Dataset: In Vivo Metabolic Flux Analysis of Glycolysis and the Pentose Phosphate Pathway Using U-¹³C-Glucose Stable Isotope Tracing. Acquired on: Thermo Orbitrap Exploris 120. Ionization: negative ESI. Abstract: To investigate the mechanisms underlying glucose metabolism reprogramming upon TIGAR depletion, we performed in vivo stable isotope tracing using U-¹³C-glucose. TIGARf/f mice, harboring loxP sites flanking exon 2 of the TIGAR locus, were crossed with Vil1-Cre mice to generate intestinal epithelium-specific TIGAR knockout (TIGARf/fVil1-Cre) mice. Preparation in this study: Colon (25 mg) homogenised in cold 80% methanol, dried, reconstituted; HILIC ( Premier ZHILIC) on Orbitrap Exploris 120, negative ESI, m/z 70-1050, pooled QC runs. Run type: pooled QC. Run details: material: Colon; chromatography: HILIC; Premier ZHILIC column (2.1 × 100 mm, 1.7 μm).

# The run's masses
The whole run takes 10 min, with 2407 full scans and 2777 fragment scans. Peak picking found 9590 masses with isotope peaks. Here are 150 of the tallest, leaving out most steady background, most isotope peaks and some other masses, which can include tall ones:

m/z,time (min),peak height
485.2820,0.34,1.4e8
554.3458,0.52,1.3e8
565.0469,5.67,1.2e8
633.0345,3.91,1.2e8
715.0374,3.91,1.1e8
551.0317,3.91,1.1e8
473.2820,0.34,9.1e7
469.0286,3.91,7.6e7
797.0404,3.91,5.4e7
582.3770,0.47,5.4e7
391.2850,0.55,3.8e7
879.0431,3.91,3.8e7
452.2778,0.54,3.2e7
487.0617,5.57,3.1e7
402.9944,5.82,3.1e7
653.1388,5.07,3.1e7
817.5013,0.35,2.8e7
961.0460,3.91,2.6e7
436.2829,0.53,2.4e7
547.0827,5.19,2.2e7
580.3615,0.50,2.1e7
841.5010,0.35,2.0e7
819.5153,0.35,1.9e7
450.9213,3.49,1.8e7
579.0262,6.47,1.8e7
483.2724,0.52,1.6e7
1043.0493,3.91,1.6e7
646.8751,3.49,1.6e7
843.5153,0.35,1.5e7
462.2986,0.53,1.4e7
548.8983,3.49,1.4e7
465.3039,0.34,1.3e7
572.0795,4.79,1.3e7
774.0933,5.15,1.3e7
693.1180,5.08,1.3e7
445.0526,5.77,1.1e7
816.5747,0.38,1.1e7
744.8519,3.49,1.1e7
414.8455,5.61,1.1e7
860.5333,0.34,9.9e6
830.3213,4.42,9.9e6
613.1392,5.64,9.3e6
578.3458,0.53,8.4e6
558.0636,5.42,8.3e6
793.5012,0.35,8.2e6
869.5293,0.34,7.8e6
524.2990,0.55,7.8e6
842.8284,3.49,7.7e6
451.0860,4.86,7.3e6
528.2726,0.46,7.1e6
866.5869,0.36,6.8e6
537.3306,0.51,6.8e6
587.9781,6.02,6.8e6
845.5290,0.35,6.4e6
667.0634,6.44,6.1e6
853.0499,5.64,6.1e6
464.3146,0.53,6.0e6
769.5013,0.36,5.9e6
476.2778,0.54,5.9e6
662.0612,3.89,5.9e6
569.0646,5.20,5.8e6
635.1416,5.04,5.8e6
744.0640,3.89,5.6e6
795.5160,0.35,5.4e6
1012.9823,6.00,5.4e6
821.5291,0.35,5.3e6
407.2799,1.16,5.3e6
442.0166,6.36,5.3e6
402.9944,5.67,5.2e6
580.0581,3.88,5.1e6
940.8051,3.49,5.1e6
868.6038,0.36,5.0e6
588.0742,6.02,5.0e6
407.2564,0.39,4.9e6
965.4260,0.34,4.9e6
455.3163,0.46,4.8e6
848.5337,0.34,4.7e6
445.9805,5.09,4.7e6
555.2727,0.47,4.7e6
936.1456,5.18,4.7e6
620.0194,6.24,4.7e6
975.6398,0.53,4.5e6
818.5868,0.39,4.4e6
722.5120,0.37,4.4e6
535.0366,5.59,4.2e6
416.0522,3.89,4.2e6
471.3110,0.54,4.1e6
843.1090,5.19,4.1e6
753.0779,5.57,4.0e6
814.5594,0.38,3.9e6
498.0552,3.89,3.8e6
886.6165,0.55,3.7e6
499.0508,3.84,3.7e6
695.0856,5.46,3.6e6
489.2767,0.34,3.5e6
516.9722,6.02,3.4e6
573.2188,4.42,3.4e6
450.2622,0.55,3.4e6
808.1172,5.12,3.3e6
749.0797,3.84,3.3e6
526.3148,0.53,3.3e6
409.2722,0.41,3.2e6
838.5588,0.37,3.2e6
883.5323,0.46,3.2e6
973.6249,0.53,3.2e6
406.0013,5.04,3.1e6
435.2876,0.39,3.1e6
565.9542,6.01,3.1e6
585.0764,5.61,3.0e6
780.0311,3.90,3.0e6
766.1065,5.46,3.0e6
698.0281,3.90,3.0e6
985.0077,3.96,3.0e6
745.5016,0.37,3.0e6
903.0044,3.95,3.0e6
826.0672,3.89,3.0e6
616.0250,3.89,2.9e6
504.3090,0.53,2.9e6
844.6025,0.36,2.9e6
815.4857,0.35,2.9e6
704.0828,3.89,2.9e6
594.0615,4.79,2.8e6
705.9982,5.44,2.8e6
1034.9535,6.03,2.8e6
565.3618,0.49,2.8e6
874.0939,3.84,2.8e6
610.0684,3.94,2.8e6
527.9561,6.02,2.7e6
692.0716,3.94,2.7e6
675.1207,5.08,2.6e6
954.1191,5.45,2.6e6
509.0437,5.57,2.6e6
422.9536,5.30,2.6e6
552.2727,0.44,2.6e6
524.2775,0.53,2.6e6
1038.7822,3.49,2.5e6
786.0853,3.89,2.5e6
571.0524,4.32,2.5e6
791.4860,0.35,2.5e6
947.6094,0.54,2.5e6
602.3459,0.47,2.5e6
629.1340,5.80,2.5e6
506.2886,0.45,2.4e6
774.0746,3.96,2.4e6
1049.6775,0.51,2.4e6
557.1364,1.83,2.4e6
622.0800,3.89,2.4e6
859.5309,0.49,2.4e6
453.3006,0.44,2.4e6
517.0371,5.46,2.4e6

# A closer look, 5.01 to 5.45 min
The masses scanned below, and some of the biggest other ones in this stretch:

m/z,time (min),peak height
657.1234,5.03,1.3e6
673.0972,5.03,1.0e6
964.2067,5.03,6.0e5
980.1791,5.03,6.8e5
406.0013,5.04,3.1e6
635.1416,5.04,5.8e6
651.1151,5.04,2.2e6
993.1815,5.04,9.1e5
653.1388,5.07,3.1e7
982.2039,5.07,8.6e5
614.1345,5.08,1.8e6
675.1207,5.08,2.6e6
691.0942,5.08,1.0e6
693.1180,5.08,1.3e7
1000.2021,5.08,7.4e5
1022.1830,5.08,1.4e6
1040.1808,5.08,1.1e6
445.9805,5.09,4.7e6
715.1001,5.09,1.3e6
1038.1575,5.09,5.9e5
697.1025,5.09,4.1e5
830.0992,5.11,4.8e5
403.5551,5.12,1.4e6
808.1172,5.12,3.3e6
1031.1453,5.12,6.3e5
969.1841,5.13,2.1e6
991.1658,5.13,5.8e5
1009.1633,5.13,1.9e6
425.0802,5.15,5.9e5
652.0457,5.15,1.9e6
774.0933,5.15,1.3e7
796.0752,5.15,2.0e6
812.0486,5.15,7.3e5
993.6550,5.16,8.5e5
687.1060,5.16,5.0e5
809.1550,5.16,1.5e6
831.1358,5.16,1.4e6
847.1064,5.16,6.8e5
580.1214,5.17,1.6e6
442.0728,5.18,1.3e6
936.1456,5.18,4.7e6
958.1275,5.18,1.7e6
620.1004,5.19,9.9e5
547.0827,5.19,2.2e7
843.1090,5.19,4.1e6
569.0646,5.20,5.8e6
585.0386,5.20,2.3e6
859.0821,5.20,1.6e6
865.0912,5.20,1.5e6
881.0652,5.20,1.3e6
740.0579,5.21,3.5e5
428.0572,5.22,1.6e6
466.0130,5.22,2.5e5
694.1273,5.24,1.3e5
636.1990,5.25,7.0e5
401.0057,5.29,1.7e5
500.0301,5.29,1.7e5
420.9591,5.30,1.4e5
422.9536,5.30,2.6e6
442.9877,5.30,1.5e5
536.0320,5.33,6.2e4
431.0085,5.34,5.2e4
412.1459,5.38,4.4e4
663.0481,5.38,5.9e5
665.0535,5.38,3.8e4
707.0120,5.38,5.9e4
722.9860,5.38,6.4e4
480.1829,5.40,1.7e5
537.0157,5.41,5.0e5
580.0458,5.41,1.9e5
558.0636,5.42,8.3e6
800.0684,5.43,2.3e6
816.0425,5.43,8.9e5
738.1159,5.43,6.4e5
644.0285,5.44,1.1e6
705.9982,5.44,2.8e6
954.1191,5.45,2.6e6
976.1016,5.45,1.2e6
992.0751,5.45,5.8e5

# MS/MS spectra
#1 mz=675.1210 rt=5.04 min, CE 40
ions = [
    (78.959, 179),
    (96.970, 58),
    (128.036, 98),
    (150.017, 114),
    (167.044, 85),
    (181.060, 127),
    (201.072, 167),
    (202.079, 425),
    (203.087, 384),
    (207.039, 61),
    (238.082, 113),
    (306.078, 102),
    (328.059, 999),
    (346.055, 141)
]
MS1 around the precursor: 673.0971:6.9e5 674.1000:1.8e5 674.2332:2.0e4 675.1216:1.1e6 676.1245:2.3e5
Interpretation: Level 4: C22H26FN8O14P | [M-H]-.
Peak formulas, by exact mass: 78.959 O3P-; 96.970 H2O4P-

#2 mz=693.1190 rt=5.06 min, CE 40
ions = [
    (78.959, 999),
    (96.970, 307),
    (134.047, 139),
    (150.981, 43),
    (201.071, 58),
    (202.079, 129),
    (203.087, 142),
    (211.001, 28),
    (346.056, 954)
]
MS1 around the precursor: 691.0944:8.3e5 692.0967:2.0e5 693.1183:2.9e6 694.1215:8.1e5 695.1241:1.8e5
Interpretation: The ion is C20H27N10O14P2-. Class: Purine nucleotides.
Peak formulas, by exact mass: 78.959 O3P-; 96.970 H2O4P-; 134.047 C5H4N5-

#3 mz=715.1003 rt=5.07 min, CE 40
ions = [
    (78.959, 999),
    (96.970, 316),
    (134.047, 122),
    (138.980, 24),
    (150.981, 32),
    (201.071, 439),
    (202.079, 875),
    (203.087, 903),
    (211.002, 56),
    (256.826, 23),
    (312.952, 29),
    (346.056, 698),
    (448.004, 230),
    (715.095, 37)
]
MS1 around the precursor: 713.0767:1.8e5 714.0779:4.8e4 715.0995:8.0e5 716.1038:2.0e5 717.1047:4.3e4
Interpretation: The ion is C20H26N10NaO14P2-. Another ion of the same compound would help confirm this.
Peak formulas, by exact mass: 78.959 O3P-; 96.970 H2O4P-; 715.095 C20H26N10NaO14P2- (precursor)

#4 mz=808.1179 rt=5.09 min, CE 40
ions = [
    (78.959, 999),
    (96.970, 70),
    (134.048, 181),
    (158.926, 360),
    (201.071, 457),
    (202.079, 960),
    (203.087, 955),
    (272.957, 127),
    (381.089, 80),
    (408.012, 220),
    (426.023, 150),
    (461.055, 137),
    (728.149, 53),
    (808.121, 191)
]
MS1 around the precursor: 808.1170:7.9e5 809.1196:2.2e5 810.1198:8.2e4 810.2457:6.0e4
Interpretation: Tentatively Acetyl-CoA, CC(=O)SCCNC(=O)CCNC(=O)C(O)C(C)(C)COP(=O)(O)OP(=O)(O)OCC1OC(n2cnc3c(N)ncnc32)C(O)C1OP(=O)(O)O (C23H38N7O17P3S, [M-H]-).
Peak formulas, by exact mass: 78.959 O3P-; 96.970 H2O4P-; 134.048 C5H4N5-; 808.121 C23H37N7O17P3S- (precursor)
Chance of each structure for C23H38N7O17P3S [M-H]-: Acetyl-CoA, CC(=O)SCCNC(=O)CCNC(=O)C(O)C(C)(C)COP(=O)(O)OP(=O)(O)OCC1OC(n2cnc3c(N)ncnc32)C(O)C1OP(=O)(O)O (57%); CC(=O)SCCNC(=O)CCNC(=O)C(O)C(C)(C)COP(=O)(O)OP(=O)(O)OCC1OC(n2cnc3c(N)ncnc32)C(OP(=O)(O)O)C1O (6%); none of these (37%)

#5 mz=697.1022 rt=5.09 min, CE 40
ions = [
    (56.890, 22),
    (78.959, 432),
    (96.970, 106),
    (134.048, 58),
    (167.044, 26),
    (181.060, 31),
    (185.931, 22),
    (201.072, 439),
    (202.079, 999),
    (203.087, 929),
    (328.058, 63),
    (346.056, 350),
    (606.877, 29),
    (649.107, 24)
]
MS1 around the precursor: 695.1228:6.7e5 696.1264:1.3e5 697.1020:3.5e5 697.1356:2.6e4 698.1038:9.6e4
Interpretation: Appears at about the same time as scan 1, and together they fit one molecule, C22H26FN8O14P, as [M-H]- there and [M+Na-2H]- here. Going by this scan only: No confident match or formula.

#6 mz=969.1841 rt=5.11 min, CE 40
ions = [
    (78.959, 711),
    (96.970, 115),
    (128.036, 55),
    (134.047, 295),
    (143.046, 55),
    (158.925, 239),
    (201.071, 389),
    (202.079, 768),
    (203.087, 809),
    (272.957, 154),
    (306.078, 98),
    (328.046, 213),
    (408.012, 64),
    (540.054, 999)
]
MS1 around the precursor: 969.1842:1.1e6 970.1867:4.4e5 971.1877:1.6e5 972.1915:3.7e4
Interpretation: No annotation.

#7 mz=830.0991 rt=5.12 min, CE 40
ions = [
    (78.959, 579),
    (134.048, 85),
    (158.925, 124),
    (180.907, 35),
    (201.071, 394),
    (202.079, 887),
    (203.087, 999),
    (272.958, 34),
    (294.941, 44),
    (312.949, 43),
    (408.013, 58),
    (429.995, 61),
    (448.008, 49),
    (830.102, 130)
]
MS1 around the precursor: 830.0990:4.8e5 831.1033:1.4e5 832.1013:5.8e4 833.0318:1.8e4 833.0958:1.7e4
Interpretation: Elutes with scan 4, and the two masses fit one molecule, C23H38N7O17P3S, as [M-H]- there and [M+Na-2H]- here. Tentatively Acetyl-CoA, CC(=O)SCCNC(=O)CCNC(=O)C(O)C(C)(C)COP(=O)(O)OP(=O)(O)OCC1OC(n2cnc3c(N)ncnc32)C(O)C1OP(=O)(O)O (C23H38N7O17P3S, [M+Na-2H]-). Another ion of the same compound would help confirm this.
Peak formulas, by exact mass: 78.959 O3P-; 134.048 C5H4N5-; 830.102 C23H36N7NaO17P3S- (precursor)

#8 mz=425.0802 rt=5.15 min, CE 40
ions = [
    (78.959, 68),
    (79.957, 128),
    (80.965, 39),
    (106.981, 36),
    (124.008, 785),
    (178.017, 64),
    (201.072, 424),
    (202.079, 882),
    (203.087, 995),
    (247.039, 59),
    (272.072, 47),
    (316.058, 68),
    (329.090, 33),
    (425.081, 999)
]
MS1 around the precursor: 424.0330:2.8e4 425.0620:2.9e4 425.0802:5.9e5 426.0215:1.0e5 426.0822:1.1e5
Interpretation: Formula candidates: C21H17N2O6S- 0.35.

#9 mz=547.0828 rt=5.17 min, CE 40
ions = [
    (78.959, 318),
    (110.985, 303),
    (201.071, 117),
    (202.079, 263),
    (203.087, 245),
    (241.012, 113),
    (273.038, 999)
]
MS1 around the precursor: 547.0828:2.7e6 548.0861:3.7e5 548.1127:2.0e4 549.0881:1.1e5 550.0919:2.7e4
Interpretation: The ion is C14H29O18P2-.
Peak formulas, by exact mass: 78.959 O3P-; 110.985 CH4O4P-; 241.012 C6H10O8P-; 273.038 C7H14O9P-

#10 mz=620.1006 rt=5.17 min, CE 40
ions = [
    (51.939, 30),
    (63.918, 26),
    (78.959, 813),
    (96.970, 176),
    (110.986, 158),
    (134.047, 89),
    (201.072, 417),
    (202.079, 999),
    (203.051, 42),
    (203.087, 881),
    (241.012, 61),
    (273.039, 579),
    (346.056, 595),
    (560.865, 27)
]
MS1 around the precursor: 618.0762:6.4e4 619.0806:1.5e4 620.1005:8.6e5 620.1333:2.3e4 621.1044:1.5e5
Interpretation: Formula only (level 4): C17H29N5O16P2, [M-H]-.
Peak formulas, by exact mass: 78.959 O3P-; 96.970 H2O4P-; 110.986 CH4O4P-; 134.047 C5H4N5-; 241.012 C6H10O8P-

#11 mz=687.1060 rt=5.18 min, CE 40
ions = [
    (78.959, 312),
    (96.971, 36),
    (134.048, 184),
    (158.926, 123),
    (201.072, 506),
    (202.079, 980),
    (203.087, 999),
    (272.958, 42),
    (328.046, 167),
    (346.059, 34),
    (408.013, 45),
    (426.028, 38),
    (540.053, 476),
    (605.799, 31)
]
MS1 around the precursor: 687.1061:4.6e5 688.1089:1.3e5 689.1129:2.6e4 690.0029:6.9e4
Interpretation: Formula C20H30N6O17P2 ([M-H]-), rings plus double bonds: 10. No structure assigned.
Peak formulas, by exact mass: 78.959 O3P-; 134.048 C5H4N5-

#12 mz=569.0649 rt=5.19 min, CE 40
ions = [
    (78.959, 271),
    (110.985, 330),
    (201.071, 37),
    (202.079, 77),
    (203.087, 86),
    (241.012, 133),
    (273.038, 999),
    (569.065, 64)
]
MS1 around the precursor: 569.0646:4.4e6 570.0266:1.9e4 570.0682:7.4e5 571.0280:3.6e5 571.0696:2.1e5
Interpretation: The ion is C14H28NaO18P2-. Another ion of the same compound would help confirm this.
Peak formulas, by exact mass: 78.959 O3P-; 569.065 C14H28NaO18P2- (precursor)

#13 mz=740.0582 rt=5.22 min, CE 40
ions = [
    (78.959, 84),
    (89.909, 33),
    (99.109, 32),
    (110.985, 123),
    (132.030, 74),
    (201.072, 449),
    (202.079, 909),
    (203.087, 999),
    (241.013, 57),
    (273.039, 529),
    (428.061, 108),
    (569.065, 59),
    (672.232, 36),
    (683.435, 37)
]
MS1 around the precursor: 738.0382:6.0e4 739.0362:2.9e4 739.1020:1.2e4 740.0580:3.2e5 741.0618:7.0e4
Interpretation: Formula candidates: C20H28N3O23P2- 0.78. If right, neutral C20H29N3O23P2, [M-H]-. Assuming C20H28N3O23P2-: fragments: 569.065 C18H22N2O17P-, 428.061 C13H19NO13P-, 273.039 C7H14O9P-, 132.030 C4H6NO4-, 110.985 CH4O4P-, 78.959 O3P-.

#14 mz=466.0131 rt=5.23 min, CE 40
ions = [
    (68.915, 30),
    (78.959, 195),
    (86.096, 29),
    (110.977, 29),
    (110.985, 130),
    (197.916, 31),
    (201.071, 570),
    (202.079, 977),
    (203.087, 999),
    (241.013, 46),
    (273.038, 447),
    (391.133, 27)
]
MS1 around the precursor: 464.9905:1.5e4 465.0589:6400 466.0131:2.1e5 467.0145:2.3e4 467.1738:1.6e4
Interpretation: Likely copper adduct ion: CuC14H20O12Na-.

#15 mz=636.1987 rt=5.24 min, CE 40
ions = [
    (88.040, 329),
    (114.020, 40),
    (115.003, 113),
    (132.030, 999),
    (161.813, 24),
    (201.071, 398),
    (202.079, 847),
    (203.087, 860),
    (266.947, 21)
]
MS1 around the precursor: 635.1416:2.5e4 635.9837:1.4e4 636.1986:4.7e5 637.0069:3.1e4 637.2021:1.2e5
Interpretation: No annotation.

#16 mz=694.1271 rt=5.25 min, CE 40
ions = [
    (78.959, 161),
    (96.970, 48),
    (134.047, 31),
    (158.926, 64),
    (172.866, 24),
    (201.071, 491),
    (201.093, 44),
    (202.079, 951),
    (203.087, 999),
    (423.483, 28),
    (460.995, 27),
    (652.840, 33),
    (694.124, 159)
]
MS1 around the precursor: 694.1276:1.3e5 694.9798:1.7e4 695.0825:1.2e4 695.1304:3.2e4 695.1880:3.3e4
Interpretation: No confident match or formula.

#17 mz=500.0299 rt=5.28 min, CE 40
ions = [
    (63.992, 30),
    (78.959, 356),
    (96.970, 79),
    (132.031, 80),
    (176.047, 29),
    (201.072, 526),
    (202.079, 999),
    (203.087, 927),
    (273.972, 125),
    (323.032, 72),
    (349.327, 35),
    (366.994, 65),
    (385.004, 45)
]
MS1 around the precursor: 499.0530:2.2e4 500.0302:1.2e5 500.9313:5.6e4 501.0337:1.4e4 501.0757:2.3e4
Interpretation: Likely copper adduct ion: CuC16H23NO11S-.

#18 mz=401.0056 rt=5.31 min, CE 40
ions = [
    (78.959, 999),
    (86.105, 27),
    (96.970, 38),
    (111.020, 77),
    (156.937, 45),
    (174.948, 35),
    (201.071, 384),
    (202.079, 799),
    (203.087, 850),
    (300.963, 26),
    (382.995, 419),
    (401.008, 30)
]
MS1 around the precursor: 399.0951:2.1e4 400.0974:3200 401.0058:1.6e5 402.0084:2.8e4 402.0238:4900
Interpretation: Losses from the precursor: H2O to 382.995.

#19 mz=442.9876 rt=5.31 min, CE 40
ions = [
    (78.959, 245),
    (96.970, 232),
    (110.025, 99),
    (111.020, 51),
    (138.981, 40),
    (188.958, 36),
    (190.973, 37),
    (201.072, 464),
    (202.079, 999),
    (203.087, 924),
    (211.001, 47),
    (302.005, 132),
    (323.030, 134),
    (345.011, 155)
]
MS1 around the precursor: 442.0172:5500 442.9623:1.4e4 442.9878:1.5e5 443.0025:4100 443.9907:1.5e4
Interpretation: Losses from the precursor: H3PO4 to 345.011.

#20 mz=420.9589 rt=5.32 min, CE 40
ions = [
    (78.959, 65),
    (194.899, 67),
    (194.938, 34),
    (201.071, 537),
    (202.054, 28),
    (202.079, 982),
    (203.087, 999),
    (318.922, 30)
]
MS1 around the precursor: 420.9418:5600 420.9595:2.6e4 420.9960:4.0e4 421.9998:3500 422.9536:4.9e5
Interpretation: Formula candidates: C17H11BrClN2O4- 0.23. The spectrum may be mixed.

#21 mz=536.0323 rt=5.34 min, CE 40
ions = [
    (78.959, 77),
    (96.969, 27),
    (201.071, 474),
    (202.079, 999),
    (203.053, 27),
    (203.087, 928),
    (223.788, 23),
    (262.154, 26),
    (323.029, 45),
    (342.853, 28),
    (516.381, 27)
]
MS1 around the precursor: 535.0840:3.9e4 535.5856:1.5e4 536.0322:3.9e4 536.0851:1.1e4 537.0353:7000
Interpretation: Formula candidates: C13H20N3O16P2- 0.70. If right, neutral C13H21N3O16P2, [M-H]-. Assuming C13H20N3O16P2-: fragments: 323.029 C9H12N2O9P-, 78.959 O3P-.

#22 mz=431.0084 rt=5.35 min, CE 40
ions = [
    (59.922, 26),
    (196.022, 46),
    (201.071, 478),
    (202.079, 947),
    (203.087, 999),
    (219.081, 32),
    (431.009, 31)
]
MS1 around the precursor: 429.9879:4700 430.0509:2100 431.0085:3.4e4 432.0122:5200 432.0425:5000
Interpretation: Formula candidates: C19H13O8P2- 0.48.

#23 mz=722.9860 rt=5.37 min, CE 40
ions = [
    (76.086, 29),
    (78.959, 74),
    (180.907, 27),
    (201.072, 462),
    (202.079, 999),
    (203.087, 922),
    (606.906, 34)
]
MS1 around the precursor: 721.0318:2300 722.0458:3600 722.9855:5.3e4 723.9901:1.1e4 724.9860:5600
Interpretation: Formula candidates: C21H17N4O21P2- 0.44.

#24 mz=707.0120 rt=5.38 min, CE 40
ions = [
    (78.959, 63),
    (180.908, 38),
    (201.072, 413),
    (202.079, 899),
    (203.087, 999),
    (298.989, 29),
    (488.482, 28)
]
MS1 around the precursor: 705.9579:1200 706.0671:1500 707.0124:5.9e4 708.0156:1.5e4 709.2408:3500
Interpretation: Formula candidates: C24H20O23P- 0.57. If right, neutral C24H21O23P, [M-H]-.

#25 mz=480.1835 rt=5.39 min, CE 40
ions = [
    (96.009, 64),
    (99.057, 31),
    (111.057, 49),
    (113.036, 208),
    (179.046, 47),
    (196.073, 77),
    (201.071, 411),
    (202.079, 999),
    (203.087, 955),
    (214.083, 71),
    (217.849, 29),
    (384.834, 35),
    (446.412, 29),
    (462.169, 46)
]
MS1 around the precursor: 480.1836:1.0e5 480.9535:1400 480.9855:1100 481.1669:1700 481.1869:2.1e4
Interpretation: Formula candidates: C18H30N3O12- 0.46.

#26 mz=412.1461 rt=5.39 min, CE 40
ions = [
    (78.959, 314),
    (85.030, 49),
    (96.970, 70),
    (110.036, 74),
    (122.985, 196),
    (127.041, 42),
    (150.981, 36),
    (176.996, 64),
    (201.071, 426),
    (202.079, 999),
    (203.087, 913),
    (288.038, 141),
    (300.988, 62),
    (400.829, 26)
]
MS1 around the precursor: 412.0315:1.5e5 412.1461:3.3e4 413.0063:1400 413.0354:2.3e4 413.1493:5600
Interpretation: Formula candidates: C18H27N3O4PS- 0.28. The spectrum may be mixed.

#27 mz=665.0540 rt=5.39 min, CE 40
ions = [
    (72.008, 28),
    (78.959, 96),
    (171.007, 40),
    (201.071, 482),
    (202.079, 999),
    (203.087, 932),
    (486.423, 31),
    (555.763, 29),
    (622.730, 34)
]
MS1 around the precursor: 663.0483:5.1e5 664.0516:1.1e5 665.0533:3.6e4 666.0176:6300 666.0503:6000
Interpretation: Formula candidates: C27H22O18P- 0.83. If right, neutral C27H23O18P, [M-H]-. Assuming C27H22O18P-: fragment formulas: 171.007 C3H8O6P-, 78.959 O3P-.

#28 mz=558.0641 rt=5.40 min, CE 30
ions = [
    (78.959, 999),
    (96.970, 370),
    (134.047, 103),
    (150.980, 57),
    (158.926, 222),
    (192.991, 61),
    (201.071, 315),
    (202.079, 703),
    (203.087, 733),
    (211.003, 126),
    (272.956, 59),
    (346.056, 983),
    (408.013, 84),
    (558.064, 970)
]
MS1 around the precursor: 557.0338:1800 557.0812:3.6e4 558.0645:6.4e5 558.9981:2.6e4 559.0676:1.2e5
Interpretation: Formula C15H23N5O14P2, ion [M-H]-. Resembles Adenosine 5'-diphosphoribose (Nc1ncnc2c1ncn2C1OC(COP(=O)(O)OP(=O)(O)OCC2OC(O)C(O)C2O)C(O)C1O) but not peak for peak; possibly an isomer. Alternative with the same formula: Nc1ncnc2c1ncn2C1OC(COP(=O)(O)OP(=O)(O)OCC(O)C(O)C(O)C=O)C(O)C1O. Compound class: Nucleosides, nucleotides, and analogues / Purine nucleotides.
Peak formulas, by exact mass: 78.959 O3P-; 96.970 H2O4P-; 134.047 C5H4N5-; 150.980 C3H4O5P-; 346.056 C10H13N5O7P-; 558.064 C15H22N5O14P2- (precursor)

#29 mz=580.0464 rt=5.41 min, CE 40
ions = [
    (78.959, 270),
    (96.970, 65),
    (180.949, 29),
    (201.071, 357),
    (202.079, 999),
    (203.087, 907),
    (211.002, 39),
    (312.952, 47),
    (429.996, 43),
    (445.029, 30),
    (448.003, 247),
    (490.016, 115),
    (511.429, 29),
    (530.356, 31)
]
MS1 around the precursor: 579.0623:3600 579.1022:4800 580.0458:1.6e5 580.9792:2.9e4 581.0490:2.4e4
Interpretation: Comes out with scan 28, and together they fit one molecule, C15H23N5O14P2, as [M-H]- there and [M+Na-2H]- here. [M+Na-2H]- of C15H23N5O14P2; probably Adenosine 5'-diphosphoribose, Nc1ncnc2c1ncn2C1OC(COP(=O)(O)OP(=O)(O)OCC2OC(O)C(O)C2O)C(O)C1O or a near isomer. Class: Purine nucleotides. Another ion of the same compound would help confirm this.
Peak formulas, by exact mass: 78.959 O3P-; 96.970 H2O4P-; 429.996 C12H10N5O9P2-

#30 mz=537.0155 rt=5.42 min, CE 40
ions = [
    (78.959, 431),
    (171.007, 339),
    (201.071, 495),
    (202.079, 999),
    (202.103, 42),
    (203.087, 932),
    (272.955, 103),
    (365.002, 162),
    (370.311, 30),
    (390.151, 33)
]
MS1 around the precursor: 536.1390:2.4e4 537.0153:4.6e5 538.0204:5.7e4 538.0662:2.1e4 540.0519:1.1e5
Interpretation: Formula candidates: C13H19N2O17P2- 0.79. If right, neutral C13H20N2O17P2, [M-H]-. Assuming C13H19N2O17P2-: fragments: 365.002 C10H10N2O11P-, 171.007 C3H8O6P-, 78.959 O3P-.

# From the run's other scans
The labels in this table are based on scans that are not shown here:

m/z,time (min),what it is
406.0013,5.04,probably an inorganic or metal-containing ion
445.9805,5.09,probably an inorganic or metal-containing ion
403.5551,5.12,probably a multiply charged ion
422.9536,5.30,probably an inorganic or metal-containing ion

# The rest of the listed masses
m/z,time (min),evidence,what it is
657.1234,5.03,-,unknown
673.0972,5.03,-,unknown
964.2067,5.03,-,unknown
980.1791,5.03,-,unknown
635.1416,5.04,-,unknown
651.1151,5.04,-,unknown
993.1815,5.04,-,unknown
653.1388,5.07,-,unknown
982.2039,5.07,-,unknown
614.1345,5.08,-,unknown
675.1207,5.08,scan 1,probably C22H26FN8O14P [M-H]-
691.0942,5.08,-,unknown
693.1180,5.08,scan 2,C20H27N10O14P2-
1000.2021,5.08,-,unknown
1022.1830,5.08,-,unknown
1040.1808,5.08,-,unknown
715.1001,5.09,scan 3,probably C20H26N10NaO14P2-
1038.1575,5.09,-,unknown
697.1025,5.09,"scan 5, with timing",probably [M+Na-2H]- of the molecule that gives 675.1207 (C22H26FN8O14P)
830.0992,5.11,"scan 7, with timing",probably [M+Na-2H]- of the molecule that gives 808.1172 (tentatively Acetyl-CoA)
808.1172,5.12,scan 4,"tentatively Acetyl-CoA, C23H38N7O17P3S [M-H]-"
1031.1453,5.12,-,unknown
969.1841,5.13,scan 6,unknown
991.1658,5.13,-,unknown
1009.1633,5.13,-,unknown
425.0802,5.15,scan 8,unknown
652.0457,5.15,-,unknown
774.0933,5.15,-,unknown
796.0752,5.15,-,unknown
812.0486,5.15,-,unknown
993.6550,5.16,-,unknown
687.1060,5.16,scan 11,probably C20H30N6O17P2 [M-H]-
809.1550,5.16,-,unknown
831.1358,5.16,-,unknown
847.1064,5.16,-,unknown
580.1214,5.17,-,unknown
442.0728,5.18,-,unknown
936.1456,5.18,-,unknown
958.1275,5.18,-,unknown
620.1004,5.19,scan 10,probably C17H29N5O16P2 [M-H]-
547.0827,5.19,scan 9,C14H29O18P2-
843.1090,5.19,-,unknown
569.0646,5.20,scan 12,probably C14H28NaO18P2-
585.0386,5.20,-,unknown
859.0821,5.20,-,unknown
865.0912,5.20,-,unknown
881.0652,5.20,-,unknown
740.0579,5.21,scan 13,unknown
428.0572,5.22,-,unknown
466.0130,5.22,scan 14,probably a copper adduct ion
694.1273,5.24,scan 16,unknown
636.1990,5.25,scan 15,unknown
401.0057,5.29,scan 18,unknown
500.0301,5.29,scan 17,probably a copper adduct ion
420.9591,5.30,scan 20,unknown
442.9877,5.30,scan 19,unknown
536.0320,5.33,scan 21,unknown
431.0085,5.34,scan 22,unknown
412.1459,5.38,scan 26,unknown
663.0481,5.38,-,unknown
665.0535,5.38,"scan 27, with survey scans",probably an isotope peak of 663.0481
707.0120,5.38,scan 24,unknown
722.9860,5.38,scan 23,unknown
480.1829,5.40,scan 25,unknown
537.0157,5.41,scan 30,unknown
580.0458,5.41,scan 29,"likely Adenosine 5'-diphosphoribose or an isomer, C15H23N5O14P2 [M+Na-2H]-"
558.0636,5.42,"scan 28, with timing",probably [M-H]- of the molecule that gives 580.0458 (likely Adenosine 5'-diphosphoribose or an isomer)
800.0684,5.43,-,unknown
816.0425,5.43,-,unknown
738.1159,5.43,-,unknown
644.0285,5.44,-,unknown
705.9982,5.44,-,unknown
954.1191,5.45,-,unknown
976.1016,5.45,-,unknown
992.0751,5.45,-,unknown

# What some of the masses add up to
- At 5.08 min, 2 masses probably come from one molecule, C22H26FN8O14P: 675.1207 [M-H]- and 697.1025 [M+Na-2H]-.
- At 5.12 min, 2 masses probably come from one molecule, tentatively Acetyl-CoA (C23H38N7O17P3S): 808.1172 [M-H]- and 830.0992 [M+Na-2H]-.
- At 5.41 min, 2 masses probably come from one molecule, likely Adenosine 5'-diphosphoribose or an isomer (C15H23N5O14P2): 580.0458 [M+Na-2H]- and 558.0636 [M-H]-.